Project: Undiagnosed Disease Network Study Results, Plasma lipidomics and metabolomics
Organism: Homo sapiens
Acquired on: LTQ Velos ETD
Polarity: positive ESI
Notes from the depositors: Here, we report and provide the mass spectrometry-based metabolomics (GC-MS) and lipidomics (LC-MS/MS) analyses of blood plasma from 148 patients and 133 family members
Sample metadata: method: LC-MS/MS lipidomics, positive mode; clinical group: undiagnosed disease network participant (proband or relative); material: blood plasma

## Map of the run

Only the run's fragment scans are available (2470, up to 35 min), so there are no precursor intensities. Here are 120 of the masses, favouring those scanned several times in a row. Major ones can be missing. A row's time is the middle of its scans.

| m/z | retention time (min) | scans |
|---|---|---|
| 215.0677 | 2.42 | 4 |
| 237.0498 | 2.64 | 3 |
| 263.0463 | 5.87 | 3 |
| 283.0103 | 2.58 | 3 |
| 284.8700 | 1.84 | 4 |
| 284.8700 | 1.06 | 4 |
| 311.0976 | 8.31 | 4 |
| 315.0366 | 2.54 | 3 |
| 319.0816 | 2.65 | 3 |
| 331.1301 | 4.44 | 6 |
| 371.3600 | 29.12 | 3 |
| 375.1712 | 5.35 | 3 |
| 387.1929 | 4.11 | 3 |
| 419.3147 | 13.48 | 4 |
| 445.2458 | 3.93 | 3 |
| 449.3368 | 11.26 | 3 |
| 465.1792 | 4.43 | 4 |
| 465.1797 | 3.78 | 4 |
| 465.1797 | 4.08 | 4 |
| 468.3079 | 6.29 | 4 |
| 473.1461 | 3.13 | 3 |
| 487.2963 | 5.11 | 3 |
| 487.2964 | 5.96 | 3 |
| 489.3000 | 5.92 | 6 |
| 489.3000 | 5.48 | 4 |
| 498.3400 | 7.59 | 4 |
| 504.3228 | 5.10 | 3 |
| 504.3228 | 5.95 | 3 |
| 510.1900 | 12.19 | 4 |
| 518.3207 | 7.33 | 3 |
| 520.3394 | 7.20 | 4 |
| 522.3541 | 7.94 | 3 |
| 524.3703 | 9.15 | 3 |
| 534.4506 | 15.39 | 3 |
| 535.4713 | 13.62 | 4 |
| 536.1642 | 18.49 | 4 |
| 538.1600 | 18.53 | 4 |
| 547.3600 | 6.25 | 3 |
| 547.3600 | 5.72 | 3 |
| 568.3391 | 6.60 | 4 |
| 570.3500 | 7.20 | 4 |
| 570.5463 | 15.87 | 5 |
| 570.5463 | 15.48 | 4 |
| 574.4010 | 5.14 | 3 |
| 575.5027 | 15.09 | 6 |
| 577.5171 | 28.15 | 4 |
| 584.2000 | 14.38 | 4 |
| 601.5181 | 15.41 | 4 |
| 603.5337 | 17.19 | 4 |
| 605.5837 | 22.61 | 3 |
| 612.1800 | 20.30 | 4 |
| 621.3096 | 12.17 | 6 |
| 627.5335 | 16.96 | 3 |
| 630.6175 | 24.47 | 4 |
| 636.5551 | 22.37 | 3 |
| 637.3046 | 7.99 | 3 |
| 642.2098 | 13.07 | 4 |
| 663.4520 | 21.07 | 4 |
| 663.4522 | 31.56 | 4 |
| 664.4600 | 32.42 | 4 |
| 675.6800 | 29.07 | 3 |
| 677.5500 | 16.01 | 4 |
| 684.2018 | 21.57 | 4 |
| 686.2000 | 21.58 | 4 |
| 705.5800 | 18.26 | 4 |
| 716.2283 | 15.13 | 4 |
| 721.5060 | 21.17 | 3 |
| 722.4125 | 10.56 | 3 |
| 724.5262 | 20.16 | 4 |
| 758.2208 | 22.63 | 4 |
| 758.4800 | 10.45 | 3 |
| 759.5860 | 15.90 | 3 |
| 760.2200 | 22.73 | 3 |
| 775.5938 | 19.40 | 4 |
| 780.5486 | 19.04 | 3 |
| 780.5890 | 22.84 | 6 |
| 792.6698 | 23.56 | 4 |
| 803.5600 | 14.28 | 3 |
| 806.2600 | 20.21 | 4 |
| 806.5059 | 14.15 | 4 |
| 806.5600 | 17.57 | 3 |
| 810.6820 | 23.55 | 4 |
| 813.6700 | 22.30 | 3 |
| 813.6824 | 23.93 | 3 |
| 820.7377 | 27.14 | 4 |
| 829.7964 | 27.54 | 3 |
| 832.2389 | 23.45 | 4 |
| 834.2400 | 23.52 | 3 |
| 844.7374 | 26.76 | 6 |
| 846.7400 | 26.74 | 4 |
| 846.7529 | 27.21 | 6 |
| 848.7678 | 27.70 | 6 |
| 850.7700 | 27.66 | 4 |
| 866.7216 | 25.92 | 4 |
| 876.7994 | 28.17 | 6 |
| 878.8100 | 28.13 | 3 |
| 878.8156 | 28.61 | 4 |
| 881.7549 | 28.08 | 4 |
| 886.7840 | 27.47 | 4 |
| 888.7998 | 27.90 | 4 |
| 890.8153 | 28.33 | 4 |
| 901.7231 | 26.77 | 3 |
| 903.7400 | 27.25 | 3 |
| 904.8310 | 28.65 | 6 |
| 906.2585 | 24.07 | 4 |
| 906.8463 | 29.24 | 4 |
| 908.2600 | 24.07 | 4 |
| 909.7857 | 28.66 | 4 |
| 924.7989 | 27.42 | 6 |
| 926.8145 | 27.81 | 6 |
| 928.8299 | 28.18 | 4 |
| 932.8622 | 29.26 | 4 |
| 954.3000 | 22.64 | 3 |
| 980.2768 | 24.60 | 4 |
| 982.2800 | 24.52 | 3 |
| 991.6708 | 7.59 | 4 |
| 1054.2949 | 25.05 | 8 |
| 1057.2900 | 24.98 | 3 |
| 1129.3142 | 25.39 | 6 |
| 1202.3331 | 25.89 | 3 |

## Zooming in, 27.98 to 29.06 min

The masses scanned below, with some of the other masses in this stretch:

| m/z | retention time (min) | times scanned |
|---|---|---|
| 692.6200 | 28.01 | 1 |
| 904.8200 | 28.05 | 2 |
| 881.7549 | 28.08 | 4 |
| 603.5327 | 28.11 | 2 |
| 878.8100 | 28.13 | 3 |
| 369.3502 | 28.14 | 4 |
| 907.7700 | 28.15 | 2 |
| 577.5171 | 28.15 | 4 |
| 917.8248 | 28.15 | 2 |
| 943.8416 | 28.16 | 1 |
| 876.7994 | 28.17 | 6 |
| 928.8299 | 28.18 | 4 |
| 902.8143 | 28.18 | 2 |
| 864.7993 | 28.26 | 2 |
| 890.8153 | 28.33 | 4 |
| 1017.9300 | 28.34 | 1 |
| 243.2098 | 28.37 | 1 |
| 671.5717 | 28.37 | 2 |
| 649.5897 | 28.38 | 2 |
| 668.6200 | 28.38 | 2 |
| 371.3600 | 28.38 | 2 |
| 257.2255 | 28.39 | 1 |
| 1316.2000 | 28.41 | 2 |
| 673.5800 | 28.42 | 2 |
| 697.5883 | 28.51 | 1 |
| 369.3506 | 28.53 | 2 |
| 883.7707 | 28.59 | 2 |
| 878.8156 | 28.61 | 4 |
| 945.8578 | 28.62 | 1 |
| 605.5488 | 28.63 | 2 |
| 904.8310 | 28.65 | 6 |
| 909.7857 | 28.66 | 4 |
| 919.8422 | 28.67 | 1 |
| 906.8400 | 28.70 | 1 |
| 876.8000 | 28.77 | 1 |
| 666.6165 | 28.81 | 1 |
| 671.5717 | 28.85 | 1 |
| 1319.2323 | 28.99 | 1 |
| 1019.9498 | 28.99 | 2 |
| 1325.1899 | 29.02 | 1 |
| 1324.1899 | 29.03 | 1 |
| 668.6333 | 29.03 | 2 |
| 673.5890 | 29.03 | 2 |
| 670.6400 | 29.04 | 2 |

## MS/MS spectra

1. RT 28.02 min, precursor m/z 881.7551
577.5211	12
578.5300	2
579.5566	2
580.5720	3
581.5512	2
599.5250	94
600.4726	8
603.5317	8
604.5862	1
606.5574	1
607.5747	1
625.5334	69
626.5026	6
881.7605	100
C55H102NaO6+; most likely C55H102O6 as [M+Na]+. No structure assigned. This scan alone may not settle the call. Confidence 0.90.

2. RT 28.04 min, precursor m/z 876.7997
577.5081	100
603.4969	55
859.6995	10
Ion formula probably C55H106NO6+. Confidence 0.89.

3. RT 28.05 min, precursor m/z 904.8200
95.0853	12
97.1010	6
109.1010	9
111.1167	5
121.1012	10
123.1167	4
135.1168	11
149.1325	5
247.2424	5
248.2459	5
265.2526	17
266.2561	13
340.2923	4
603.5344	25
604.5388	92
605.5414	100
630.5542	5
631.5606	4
Ion formula probably C57H108NO6+. The selected precursor is its M+2 isotope peak.

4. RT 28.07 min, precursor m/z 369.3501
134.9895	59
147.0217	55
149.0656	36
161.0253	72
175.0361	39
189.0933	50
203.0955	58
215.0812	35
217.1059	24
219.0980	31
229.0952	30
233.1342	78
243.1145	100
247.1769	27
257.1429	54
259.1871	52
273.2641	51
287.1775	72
Ion formula C27H45+; adduct and structure open. This scan alone may not settle the call. Some main peaks are unassigned, so the spectrum may be mixed.

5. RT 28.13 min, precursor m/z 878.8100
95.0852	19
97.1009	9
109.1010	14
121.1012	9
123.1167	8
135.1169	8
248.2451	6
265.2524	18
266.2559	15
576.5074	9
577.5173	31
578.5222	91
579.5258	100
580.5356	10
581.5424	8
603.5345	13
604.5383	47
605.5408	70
Ion formula probably C55H106NO6+. The selected precursor is its M+2 isotope peak.

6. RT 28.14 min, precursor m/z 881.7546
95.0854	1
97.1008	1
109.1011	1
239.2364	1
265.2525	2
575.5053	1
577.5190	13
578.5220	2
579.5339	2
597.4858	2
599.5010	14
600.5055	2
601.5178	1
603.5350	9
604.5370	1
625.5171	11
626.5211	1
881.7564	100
Peaks explained: 625.5171 C39H70NaO4+, 599.5010 C37H68NaO4+, 577.5190 C37H69O4+. C55H102NaO6+; most likely C55H102O6 as [M+Na]+. No structure assigned. Confidence 0.96. Class: Glycerolipids.

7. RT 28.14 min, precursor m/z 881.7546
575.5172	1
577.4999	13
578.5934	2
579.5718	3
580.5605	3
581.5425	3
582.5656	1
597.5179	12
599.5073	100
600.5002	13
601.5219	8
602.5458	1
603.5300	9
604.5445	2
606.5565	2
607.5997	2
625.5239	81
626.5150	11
Ion formula C55H102NaO6+; adduct and structure open. This scan alone may not settle the call.

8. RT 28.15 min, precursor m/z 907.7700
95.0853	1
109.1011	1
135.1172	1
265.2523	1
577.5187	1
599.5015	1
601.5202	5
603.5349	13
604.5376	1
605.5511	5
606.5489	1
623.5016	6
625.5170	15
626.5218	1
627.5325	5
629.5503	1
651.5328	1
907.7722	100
Fragments: 651.5328 C41H72NaO4+, 623.5016 C39H68NaO4+, 605.5511 C39H73O4+, 603.5349 C39H71O4+, 601.5202 C39H69O4+, 265.2523 C18H33O+. C57H104NaO6+; most likely C57H104O6 as [M+Na]+. No structure assigned. Confidence 0.98. Class: Glycerolipids.

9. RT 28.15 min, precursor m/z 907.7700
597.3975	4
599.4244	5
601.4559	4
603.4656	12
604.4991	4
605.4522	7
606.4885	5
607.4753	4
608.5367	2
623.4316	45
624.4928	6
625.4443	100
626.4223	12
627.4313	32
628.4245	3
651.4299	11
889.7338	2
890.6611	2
Ion formula C57H104NaO6+; adduct and structure open. This scan alone may not settle the call.

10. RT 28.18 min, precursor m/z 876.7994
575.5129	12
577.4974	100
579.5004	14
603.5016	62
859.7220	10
Ion formula probably C55H106NO6+. Some main peaks are unassigned, so the spectrum may be mixed.

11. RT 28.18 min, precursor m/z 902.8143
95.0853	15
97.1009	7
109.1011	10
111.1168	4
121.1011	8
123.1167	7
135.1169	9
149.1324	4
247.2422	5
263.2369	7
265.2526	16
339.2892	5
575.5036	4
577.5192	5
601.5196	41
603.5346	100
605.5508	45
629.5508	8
Appears at about the same time as scan 8, and the two masses fit one molecule, C57H104O6, as [M+Na]+ there and [M+NH4]+ here. Peaks explained: 605.5508 C39H73O4+, 603.5346 C39H71O4+, 601.5196 C39H69O4+, 265.2526 C18H33O+. triacylglycerol; TG 54:3; C57H104O6; [M+NH4]+. Sum composition; the individual chains are not resolved.

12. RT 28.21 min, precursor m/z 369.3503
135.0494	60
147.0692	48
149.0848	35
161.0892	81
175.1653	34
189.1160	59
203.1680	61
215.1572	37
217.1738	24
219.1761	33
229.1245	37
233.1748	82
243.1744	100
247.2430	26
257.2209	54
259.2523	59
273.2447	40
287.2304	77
Ion formula C27H45+; adduct and structure open. This scan alone may not settle the call. Some main peaks are unassigned, so the spectrum may be mixed.

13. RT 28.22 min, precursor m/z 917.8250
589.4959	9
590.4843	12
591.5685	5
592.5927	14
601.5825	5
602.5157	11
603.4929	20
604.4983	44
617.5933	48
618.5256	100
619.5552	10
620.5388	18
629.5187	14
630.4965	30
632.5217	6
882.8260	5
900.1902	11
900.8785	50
Ion formula probably C57H109N2O6+. This ion alone may not settle the call.

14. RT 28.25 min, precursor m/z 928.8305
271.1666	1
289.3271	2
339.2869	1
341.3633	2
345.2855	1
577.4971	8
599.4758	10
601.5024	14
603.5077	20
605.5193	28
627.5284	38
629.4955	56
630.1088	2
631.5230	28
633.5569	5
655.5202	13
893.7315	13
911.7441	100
Ion formula probably C59H110NO6+. This scan alone may not settle the call.

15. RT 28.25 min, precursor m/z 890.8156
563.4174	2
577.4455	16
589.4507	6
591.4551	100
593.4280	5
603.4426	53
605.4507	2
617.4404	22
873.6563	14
Ion formula probably C56H108NO6+. This scan alone may not settle the call. Some main peaks are unassigned, so the spectrum may be mixed.

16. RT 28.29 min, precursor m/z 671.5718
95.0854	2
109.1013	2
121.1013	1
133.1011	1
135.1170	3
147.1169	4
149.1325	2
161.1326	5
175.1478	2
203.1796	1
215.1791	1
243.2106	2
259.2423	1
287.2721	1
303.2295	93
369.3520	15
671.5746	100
Fragment formulas: 369.3520 C27H45+, 303.2295 C18H32NaO2+. [M+Na]+ of C45H76O2. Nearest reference: CE 18:2; the fit is partial. Compound class: cholesteryl ester.

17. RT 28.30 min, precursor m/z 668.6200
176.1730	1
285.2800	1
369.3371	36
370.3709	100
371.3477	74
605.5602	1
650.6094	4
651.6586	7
Ion formula probably C41H82NO5+. This scan alone may not settle the call.

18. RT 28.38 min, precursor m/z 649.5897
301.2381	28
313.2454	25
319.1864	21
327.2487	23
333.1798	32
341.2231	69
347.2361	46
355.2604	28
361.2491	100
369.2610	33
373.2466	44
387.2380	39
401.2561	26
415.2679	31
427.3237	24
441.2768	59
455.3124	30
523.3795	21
Comes out with scan 16, and together they fit one molecule, C45H76O2, as [M+Na]+ there and [M+H]+ here. That would make the ion C45H77O2+.

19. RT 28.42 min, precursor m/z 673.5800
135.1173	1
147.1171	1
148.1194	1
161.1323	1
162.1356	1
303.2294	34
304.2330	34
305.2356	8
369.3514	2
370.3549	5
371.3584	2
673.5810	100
Ion formula probably C45H76NaO2+. The selected precursor is its M+2 isotope peak.

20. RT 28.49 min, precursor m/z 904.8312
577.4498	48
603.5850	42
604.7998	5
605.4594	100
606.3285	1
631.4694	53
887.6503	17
Ion formula C57H110NO6+; adduct and structure open. This scan alone may not settle the call. Some main peaks are unassigned, so the spectrum may be mixed.

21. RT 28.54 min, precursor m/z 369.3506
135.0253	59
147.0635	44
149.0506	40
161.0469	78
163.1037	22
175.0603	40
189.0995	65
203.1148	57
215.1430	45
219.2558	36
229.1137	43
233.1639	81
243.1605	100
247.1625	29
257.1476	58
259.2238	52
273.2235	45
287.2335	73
Ion formula C27H45+; adduct and structure open. This scan alone may not settle the call. Some main peaks are unassigned, so the spectrum may be mixed.

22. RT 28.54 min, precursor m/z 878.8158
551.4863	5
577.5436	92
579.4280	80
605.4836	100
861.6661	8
Ion formula probably C55H108NO6+. This scan alone may not settle the call. Some main peaks are unassigned, so the spectrum may be mixed.

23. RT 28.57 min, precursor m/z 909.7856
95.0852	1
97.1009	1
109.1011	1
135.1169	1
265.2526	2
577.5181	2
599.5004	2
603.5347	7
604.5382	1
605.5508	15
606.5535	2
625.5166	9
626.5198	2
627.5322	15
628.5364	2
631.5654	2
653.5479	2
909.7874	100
Fragment formulas: 653.5479 C41H74NaO4+, 625.5166 C39H70NaO4+, 605.5508 C39H73O4+, 603.5347 C39H71O4+. C57H106NaO6+; most likely C57H106O6 as [M+Na]+. No structure assigned. Confidence 0.96. Class: Glycerolipids.

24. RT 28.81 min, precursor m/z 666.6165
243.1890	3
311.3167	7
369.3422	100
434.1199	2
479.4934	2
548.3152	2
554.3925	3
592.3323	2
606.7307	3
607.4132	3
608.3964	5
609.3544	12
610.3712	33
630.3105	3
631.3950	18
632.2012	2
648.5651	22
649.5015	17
Ion formula probably C45H80NO2+. This scan alone may not settle the call.

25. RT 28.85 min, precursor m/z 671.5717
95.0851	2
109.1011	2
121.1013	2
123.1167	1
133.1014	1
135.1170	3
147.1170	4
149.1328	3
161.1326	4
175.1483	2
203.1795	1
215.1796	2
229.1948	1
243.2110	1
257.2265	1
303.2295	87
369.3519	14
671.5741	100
Assigned ions: 369.3519 C27H45+, 303.2295 C18H32NaO2+, 161.1326 C12H17+. C45H76O2, [M+Na]+: CE 18:2 or an isomer (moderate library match). (cholesteryl ester)

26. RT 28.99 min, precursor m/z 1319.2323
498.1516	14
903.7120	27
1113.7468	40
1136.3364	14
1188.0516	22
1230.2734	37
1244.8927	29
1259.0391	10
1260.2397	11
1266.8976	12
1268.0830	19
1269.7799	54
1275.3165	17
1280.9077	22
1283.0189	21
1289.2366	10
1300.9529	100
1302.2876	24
Ion formula C90H160NO4+; adduct and structure open. This ion alone may not settle the call. Some main peaks are unassigned, so the spectrum may be mixed.

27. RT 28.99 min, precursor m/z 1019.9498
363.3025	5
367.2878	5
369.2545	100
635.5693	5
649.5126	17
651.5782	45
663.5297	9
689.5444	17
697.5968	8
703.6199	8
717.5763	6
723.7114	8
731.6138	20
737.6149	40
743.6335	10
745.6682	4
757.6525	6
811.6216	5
Ion formula probably C72H123O2+. This scan alone may not settle the call. Some main peaks are unassigned, so the spectrum may be mixed.

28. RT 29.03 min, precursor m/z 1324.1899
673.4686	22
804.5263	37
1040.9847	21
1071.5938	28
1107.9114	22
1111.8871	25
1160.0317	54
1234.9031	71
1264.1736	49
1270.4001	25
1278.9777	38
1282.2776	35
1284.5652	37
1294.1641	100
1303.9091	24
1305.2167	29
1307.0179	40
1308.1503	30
Mass differences fit C2H4O2 to 1264.1736. Ion formula probably C90H156NaO4+. This ion alone may not settle the call.

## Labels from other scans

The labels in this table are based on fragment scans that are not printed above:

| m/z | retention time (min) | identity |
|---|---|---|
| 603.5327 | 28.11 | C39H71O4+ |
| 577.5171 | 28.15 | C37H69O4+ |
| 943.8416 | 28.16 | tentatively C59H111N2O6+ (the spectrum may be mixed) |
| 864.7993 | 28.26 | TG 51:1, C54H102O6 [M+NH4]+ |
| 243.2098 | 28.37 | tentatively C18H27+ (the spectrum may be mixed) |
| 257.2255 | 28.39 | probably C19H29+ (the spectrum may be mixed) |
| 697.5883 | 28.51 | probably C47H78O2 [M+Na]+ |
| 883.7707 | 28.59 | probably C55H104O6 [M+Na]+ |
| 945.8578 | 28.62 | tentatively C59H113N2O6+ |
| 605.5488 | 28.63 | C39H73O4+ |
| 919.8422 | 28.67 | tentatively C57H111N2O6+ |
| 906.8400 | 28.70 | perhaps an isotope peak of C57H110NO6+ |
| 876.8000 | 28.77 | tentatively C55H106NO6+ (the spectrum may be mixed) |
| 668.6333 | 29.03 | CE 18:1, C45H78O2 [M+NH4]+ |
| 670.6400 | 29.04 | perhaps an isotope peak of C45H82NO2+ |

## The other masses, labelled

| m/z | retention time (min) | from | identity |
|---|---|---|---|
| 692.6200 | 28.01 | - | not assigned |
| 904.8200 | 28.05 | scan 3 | perhaps an isotope peak of C57H108NO6+ |
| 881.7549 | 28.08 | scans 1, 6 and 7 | probably C55H102O6 [M+Na]+ |
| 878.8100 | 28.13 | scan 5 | perhaps an isotope peak of C55H106NO6+ |
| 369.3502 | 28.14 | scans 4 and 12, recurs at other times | probably C27H45+ (the spectrum may be mixed) (perhaps background, or a peak's tail) |
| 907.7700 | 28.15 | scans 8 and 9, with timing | probably [M+Na]+ of the molecule that gives 902.8143 (TG 54:3) |
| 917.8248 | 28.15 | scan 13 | tentatively C57H109N2O6+ |
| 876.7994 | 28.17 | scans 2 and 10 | tentatively C55H106NO6+ |
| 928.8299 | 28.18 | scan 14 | tentatively C59H110NO6+ |
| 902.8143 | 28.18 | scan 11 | TG 54:3, C57H104O6 [M+NH4]+ |
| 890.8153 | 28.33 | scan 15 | tentatively C56H108NO6+ (the spectrum may be mixed) |
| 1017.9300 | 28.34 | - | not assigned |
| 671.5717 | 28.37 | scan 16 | tentatively CE 18:2 or an isomer, C45H76O2 [M+Na]+ |
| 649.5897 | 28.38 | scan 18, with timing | probably [M+H]+ of the molecule that gives 671.5717 (tentatively CE 18:2 or an isomer) |
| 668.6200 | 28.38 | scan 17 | tentatively C41H82NO5+ |
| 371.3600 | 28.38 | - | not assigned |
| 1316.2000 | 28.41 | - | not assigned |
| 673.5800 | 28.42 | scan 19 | perhaps an isotope peak of C45H76NaO2+ |
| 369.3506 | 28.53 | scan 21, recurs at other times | probably C27H45+ (the spectrum may be mixed) (perhaps background, or a peak's tail) |
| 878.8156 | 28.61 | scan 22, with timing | probably [M+NH4]+ of the molecule that gives 883.7707 (C55H104O6) |
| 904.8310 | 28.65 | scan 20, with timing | probably [M+NH4]+ of the molecule that gives 909.7857 (C57H106O6) |
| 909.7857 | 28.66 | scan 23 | probably C57H106O6 [M+Na]+ |
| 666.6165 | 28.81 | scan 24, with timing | probably [M+NH4]+ of the molecule that gives 671.5717 (tentatively CE 18:2 or an isomer) |
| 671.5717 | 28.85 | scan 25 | tentatively CE 18:2 or an isomer, C45H76O2 [M+Na]+ |
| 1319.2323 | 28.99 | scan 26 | probably C90H160NO4+ (the spectrum may be mixed) |
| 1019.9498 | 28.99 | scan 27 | tentatively C72H123O2+ (the spectrum may be mixed) |
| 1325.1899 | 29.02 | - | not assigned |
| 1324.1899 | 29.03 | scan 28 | tentatively C90H156NaO4+ |
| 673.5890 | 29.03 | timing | probably [M+Na]+ of the molecule that gives 668.6333 (CE 18:1) |

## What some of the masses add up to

- At 28.18 min, 2 masses probably come from one molecule, TG 54:3 (C57H104O6): 902.8143 [M+NH4]+ and 907.7700 [M+Na]+.
- At 28.37 min, 2 masses probably come from one molecule, tentatively CE 18:2 or an isomer (C45H76O2): 671.5717 [M+Na]+ and 649.5897 [M+H]+.
- At 28.59 min, 2 masses probably come from one molecule, C55H104O6: 883.7707 [M+Na]+ and 878.8156 [M+NH4]+.
- At 28.66 min, 2 masses probably come from one molecule, C57H106O6: 909.7857 [M+Na]+ and 904.8310 [M+NH4]+.
- At 28.85 min, 2 masses probably come from one molecule, tentatively CE 18:2 or an isomer (C45H76O2): 671.5717 [M+Na]+ and 666.6165 [M+NH4]+.
- At 29.03 min, 2 masses probably come from one molecule, CE 18:1 (C45H78O2): 668.6333 [M+NH4]+ and 673.5890 [M+Na]+.